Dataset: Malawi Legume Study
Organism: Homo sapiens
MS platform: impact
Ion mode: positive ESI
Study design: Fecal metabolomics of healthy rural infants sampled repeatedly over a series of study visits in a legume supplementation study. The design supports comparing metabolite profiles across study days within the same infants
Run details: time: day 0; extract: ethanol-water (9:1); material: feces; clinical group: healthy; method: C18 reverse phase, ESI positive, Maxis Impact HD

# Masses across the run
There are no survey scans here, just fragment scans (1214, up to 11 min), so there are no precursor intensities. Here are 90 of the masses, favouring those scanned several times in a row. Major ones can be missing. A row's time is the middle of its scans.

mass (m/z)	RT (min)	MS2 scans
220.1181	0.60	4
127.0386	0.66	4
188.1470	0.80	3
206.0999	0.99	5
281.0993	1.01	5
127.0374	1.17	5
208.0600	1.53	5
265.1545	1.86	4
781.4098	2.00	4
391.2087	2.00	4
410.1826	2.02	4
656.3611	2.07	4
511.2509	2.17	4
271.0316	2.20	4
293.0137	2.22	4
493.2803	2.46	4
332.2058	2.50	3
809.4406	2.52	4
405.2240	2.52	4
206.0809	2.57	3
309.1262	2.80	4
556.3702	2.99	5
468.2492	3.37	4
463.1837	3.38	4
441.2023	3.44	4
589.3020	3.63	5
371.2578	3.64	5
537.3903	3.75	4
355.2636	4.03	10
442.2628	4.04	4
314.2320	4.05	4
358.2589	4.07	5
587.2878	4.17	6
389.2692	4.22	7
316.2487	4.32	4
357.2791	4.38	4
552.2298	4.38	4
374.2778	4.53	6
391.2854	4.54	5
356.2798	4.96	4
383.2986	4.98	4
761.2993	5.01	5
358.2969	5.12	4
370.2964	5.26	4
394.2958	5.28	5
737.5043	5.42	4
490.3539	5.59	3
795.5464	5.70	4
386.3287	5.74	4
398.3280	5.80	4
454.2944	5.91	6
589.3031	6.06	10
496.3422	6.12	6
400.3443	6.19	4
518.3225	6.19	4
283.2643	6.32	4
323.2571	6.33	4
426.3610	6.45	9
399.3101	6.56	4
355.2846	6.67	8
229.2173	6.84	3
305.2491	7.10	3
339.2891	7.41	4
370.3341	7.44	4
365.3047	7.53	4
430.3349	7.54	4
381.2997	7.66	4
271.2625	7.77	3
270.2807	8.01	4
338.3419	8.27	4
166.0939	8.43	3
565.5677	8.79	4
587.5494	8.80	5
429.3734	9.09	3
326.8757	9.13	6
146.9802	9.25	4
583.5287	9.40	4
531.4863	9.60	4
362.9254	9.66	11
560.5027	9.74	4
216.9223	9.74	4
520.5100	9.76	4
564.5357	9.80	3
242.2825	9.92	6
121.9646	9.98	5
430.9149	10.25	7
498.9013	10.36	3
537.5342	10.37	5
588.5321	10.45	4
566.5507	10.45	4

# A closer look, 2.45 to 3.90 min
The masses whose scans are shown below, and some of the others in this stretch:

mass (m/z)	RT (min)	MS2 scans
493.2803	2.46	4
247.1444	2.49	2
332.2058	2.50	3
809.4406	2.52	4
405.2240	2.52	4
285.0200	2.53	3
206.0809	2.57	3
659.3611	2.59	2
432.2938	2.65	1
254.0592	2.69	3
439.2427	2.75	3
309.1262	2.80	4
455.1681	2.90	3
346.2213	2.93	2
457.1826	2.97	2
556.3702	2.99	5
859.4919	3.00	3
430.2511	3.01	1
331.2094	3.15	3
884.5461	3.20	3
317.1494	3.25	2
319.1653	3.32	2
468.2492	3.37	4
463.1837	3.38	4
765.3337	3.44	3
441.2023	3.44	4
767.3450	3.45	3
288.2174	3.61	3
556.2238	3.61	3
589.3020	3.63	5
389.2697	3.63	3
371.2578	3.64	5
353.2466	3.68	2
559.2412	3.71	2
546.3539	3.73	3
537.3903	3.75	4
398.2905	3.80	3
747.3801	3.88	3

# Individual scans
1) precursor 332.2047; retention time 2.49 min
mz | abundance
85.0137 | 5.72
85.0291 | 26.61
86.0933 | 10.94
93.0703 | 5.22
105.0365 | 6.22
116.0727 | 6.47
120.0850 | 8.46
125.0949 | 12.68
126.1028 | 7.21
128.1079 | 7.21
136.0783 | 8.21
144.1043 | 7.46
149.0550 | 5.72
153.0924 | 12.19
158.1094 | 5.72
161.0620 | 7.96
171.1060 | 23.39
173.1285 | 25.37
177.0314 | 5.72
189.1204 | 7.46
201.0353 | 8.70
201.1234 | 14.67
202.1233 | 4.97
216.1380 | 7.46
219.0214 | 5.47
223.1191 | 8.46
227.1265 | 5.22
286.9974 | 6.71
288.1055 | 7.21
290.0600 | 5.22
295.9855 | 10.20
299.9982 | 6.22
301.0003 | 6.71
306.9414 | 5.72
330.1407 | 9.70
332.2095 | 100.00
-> Best ion formula, uncertain: C16H30NO6+. A better scan would help confirm this.

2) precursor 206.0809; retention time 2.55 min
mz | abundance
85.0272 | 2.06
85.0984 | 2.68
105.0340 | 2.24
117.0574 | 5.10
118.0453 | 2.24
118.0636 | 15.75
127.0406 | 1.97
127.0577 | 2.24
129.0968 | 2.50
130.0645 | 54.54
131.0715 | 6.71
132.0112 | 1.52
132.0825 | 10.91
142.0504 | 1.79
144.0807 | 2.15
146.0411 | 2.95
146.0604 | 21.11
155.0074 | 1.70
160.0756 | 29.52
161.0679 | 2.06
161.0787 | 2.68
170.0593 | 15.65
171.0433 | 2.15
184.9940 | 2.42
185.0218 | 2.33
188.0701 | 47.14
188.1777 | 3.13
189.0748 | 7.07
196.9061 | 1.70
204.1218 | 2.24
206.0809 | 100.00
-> Peaks explained: 188.0701 C11H10NO2+, 130.0645 C9H8N+. Indolelactic acid, C11H11NO3, [M+H]+, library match (level 2). SMILES O=C(O)C(O)Cc1c[nH]c2ccccc12

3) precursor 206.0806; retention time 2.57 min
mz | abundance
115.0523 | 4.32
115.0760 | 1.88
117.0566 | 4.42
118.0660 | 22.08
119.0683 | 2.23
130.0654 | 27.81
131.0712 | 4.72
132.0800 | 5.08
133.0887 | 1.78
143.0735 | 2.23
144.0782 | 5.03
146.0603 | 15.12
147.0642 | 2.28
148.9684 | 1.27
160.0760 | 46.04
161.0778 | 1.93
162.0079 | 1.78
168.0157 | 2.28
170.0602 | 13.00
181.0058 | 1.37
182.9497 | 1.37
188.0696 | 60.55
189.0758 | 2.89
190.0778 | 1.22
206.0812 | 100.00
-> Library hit: Indolelactic acid; C11H11NO3; [M+H]+; c12ccccc1[nH]cc2CC(O)C(=O)O.

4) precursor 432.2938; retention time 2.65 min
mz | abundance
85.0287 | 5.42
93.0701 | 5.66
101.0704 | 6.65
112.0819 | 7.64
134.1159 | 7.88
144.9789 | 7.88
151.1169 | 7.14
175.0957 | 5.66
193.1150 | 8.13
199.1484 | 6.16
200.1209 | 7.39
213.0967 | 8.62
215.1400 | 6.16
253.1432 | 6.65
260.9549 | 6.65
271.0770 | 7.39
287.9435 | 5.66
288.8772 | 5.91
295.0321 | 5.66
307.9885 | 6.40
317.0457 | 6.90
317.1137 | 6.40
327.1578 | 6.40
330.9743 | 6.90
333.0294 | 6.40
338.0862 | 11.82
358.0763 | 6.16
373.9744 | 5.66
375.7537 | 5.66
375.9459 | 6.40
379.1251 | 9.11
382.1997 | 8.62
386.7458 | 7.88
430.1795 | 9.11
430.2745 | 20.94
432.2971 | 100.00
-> By mass alone: 101.0704 C4H9N2O+, 93.0701 C7H9+, 85.0287 C4H5O2+. No formula scored well. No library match.

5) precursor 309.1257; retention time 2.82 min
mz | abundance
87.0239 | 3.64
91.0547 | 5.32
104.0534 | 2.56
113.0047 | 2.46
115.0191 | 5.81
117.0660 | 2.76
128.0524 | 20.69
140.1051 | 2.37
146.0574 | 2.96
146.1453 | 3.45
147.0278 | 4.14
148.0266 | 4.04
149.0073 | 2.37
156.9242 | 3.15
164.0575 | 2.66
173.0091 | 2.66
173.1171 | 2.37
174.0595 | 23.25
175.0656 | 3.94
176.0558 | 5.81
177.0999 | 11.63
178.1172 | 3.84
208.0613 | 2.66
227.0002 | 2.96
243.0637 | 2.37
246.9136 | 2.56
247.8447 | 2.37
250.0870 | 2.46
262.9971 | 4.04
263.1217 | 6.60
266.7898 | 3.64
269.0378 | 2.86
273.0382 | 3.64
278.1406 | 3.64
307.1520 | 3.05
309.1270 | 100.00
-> Likely benzylpenilloic acid, CC1(C)SC(CNC(=O)Cc2ccccc2)NC1C(=O)O (C15H20N2O3S, [M+H]+).

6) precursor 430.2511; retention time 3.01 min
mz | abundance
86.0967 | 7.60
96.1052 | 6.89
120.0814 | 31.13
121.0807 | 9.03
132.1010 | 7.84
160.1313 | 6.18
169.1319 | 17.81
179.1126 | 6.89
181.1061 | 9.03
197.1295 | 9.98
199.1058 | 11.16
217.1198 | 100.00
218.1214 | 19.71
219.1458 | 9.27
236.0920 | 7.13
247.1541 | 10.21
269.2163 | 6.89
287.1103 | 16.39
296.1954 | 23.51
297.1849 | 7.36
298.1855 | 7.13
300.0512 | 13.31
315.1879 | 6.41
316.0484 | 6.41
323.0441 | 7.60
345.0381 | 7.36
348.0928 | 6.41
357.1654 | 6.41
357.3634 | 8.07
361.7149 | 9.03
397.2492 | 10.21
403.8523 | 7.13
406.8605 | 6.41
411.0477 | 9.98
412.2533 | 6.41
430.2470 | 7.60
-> By mass alone: 120.0814 C8H10N+, 86.0967 C5H12N+. Commonly read as 120.0814 (phenylalanine immonium), though other structures fit. No formula scored well. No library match.

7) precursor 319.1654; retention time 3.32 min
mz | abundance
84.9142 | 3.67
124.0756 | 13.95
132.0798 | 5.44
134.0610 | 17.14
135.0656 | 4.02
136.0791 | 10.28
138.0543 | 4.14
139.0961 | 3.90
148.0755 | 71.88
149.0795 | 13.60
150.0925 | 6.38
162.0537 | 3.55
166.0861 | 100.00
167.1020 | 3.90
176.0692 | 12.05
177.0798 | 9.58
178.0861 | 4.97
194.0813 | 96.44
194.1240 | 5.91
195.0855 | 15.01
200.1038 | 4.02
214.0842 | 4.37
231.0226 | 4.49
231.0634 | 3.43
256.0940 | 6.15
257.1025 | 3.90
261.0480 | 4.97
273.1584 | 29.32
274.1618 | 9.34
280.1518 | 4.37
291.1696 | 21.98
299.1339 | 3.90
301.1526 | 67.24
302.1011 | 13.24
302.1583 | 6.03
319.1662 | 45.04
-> Assigned ions: 194.0813 C10H12NO3+, 166.0861 C9H12NO2+, 148.0755 C9H10NO+. Likely formula C17H22N2O4 ([M+H]+, ion C17H23N2O4+).

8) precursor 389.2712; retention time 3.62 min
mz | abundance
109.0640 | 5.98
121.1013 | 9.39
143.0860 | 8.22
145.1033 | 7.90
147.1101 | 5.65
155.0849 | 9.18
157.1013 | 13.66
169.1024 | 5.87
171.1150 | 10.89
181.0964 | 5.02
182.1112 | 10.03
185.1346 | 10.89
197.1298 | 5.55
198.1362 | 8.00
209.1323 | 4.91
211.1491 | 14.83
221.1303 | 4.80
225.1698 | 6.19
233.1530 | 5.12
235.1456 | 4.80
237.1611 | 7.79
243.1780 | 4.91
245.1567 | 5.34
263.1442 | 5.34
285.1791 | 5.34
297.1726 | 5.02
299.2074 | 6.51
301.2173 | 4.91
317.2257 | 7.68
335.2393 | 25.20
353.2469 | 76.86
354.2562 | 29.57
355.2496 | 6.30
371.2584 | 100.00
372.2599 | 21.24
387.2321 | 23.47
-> Assigned ions: 371.2584 C24H35O3+, 353.2469 C24H33O2+. Ion formula C24H37O4+; adduct and structure open.

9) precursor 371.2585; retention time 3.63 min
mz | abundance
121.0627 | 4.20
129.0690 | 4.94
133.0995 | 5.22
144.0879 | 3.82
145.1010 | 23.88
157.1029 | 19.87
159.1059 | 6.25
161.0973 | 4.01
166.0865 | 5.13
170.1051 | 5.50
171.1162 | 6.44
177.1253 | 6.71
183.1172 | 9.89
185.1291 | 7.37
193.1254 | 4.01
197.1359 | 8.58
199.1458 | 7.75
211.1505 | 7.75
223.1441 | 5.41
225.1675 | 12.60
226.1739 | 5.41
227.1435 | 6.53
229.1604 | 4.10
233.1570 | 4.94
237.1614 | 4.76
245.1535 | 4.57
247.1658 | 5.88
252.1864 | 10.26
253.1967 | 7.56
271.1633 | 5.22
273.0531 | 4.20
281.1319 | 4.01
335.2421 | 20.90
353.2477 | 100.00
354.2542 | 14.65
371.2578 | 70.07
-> Ion formula C24H35O3+; adduct and structure open.

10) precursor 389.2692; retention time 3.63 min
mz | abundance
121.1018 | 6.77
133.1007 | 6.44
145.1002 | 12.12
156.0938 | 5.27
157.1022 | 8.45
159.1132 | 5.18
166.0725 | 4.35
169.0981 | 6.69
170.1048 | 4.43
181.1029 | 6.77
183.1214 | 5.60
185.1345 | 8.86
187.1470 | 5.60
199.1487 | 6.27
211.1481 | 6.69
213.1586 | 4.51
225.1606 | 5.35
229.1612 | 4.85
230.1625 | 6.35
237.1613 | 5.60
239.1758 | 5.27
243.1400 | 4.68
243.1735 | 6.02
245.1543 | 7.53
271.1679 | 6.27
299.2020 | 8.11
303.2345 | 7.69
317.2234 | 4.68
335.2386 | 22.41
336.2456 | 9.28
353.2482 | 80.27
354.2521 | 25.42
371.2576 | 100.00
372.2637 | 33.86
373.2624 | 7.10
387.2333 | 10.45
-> Fragment formulas: 371.2576 C24H35O3+, 353.2482 C24H33O2+, 335.2386 C24H31O+, 299.2020 C20H27O2+, 157.1022 C12H13+, 145.1002 C11H13+. Ion formula C24H37O4+; adduct and structure open. Likely class: Steroids and steroid derivatives.

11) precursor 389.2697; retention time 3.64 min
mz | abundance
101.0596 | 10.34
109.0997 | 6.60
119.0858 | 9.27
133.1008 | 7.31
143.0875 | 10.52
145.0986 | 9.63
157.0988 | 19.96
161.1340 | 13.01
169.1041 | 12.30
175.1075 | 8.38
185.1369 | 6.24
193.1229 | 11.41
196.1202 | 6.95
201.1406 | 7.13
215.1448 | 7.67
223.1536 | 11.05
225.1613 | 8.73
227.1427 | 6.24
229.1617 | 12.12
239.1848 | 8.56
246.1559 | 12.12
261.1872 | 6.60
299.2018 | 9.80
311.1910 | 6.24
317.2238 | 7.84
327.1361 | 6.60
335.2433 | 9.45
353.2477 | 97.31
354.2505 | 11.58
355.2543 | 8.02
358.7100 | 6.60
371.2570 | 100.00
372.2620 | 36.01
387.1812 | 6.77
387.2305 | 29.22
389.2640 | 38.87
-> Ion formula C24H37O4+; adduct and structure open.
Candidates, with the chance of each:
CC(CCC(=O)O)C1CCC2C3C(O)C(O)C4CC(O)CCC4(C)C3CC(O)C12C as [M+H-2H2O]+ 7%
3,12-Diketocholanic acid, CC(CCC(=O)O)C1CCC2C3CCC4CC(=O)CCC4(C)C3CC(=O)C12C as [M+H]+ 4%
3beta,7alpha,12alpha-Trihydroxychol-5-en-24-oic Acid, CC(CCC(=O)O)C1CCC2C3C(O)C=C4CC(O)CCC4(C)C3CC(O)C12C as [M+H-H2O]+ 4%
something else 85%

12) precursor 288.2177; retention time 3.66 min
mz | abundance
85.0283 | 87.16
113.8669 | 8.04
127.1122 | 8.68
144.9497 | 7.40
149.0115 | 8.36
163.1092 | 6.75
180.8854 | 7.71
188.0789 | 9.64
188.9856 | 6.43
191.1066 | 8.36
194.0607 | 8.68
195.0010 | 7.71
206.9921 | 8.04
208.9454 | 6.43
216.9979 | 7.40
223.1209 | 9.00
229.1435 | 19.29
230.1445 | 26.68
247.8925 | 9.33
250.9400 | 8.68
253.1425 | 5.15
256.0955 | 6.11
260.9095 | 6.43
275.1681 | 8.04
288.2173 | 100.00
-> Ion formula C15H30NO4+; adduct and structure open. Likely class: Fatty Acyls.

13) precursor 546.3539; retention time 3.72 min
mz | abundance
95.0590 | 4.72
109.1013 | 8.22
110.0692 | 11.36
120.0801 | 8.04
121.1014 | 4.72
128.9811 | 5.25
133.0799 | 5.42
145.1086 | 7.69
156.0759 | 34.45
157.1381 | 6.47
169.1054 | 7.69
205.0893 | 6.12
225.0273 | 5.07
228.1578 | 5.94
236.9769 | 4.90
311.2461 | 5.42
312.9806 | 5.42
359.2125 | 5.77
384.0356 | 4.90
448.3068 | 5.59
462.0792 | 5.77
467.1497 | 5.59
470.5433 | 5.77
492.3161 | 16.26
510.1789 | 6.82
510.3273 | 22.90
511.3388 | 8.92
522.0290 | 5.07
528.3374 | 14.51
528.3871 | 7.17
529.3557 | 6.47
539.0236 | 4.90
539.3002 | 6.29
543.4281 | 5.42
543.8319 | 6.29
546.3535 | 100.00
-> [M+H]+ of C30H47N3O6; a weak lead is His-CA, CC(CCC(=O)NC(Cc1cnc[nH]1)C(=O)O)C1CCC2C3C(O)CC4CC(O)CCC4(C)C3CC(O)C12C or something close to it.

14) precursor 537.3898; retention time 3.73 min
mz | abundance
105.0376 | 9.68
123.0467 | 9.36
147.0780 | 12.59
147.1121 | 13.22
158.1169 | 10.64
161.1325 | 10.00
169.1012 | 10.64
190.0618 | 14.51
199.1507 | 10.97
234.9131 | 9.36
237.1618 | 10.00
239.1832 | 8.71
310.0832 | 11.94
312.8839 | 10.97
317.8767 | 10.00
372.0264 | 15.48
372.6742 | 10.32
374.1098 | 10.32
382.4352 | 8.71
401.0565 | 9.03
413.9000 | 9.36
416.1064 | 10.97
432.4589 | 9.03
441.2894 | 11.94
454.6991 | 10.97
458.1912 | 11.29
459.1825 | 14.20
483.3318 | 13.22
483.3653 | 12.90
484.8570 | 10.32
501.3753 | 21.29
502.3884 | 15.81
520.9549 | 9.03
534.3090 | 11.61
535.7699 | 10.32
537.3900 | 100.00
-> Ion formula C30H53N2O6+; adduct and structure open. A better scan would help confirm this.

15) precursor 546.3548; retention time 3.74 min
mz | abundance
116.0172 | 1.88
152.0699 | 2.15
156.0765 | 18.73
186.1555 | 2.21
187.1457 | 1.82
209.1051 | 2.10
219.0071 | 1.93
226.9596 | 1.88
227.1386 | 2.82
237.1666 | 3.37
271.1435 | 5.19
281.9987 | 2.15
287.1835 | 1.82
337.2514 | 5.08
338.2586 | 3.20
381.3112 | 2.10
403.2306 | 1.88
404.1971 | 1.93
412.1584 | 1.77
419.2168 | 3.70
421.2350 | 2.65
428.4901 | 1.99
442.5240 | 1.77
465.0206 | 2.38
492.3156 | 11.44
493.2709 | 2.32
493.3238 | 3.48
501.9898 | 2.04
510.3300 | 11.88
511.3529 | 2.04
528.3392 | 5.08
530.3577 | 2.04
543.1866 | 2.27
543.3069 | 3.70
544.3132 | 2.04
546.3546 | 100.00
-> Mass differences fit 2 H2O to 510.3300. Likely His-CA, CC(CCC(=O)NC(Cc1cnc[nH]1)C(=O)O)C1CCC2C3C(O)CC4CC(O)CCC4(C)C3CC(O)C12C or a close isomer (C30H47N3O6, [M+H]+). Likely class: Steroids and steroid derivatives.
Candidates for C30H47N3O6 [M+H]+, with the chance of each:
His-CA, CC(CCC(=O)NC(Cc1cnc[nH]1)C(=O)O)C1CCC2C3C(O)CC4CC(O)CCC4(C)C3CC(O)C12C 32%
CC(CCC(=O)O)C1CCC2C3C(O)CC4CC(NC(Cc5cnc[nH]5)C(=O)O)CCC4(C)C3CC(O)C12C 13%
CC(CCC(=O)c1ncc(CC(N)C(=O)O)[nH]1)C1CCC2C3C(O)CC4CC(O)CCC4(C)C3CC(O)C12C 10%
something else 45%

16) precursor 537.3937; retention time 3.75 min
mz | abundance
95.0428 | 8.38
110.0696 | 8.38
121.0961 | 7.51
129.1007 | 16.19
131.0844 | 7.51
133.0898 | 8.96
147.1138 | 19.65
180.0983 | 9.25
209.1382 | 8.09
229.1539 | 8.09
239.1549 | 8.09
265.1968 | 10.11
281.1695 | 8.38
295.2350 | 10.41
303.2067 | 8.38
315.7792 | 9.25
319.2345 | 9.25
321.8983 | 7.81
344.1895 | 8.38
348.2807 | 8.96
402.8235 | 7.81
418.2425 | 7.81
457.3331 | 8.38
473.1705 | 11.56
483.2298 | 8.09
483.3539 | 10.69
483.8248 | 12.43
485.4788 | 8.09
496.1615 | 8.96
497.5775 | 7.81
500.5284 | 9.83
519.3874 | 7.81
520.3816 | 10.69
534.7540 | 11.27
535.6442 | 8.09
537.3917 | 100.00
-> Ion formula C30H53N2O6+; adduct and structure open. A better scan would help confirm this.

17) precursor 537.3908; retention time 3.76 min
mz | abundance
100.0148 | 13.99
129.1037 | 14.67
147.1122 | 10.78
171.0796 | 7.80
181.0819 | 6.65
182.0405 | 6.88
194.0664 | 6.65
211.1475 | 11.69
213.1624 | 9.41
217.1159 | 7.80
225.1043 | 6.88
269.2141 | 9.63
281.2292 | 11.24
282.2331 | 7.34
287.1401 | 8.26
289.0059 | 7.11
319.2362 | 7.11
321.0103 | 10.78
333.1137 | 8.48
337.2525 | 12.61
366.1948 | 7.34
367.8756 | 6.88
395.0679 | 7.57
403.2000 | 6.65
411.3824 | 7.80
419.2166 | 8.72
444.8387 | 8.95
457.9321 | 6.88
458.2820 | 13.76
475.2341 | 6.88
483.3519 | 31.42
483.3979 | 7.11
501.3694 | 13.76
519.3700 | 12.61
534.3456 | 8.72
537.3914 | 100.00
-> Mass differences fit 2 H2O to 501.3694. Ion formula C30H53N2O6+; adduct and structure open. A better scan would help confirm this.

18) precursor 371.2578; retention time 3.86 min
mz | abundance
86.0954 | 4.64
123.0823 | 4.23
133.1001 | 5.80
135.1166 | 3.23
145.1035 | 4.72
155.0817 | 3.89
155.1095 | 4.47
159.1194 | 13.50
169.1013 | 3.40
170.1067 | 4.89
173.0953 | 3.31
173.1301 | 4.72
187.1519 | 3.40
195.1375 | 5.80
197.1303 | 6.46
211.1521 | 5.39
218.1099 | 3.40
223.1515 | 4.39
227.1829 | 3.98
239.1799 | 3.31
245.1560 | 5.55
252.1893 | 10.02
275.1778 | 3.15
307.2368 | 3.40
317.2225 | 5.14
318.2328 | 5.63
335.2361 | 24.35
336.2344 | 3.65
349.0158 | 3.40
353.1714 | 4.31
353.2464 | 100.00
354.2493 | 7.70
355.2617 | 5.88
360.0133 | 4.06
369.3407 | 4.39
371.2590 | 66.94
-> Ion formula C24H35O3+; adduct and structure open.

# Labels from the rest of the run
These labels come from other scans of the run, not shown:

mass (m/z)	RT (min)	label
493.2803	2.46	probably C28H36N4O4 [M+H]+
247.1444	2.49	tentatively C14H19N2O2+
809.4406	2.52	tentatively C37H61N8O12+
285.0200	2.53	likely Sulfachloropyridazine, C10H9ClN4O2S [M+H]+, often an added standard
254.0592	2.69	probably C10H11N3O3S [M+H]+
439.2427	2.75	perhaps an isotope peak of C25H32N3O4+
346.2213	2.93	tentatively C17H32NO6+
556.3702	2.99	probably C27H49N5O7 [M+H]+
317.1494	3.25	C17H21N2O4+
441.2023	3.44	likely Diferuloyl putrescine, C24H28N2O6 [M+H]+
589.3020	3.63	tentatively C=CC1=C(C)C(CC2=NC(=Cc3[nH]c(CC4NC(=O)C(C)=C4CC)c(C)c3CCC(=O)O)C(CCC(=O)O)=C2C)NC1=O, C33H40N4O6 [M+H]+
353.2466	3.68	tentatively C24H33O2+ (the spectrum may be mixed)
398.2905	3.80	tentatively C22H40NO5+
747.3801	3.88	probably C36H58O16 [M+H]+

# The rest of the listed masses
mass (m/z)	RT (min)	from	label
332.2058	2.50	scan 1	tentatively C16H30NO6+
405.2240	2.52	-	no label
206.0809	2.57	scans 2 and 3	putatively Indolelactic acid, C11H11NO3 [M+H]+
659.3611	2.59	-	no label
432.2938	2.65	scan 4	no label
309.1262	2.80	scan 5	likely benzylpenilloic acid, C15H20N2O3S [M+H]+
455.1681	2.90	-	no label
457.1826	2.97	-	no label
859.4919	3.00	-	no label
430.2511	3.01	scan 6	no label
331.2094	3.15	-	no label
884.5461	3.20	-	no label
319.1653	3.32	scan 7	probably C17H22N2O4 [M+H]+
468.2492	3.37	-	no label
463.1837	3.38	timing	probably [M+Na]+ of the molecule that gives 441.2023 (likely Diferuloyl putrescine)
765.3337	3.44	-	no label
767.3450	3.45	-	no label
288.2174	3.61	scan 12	C15H30NO4+
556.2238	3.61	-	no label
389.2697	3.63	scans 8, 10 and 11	C24H37O4+
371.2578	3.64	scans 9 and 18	C24H35O3+
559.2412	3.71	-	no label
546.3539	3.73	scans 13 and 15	likely His-CA or an isomer, C30H47N3O6 [M+H]+
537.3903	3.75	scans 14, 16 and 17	probably C30H53N2O6+

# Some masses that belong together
- At 3.44 min, 2 masses probably come from one molecule, likely Diferuloyl putrescine (C24H28N2O6): 441.2023 [M+H]+ and 463.1837 [M+Na]+.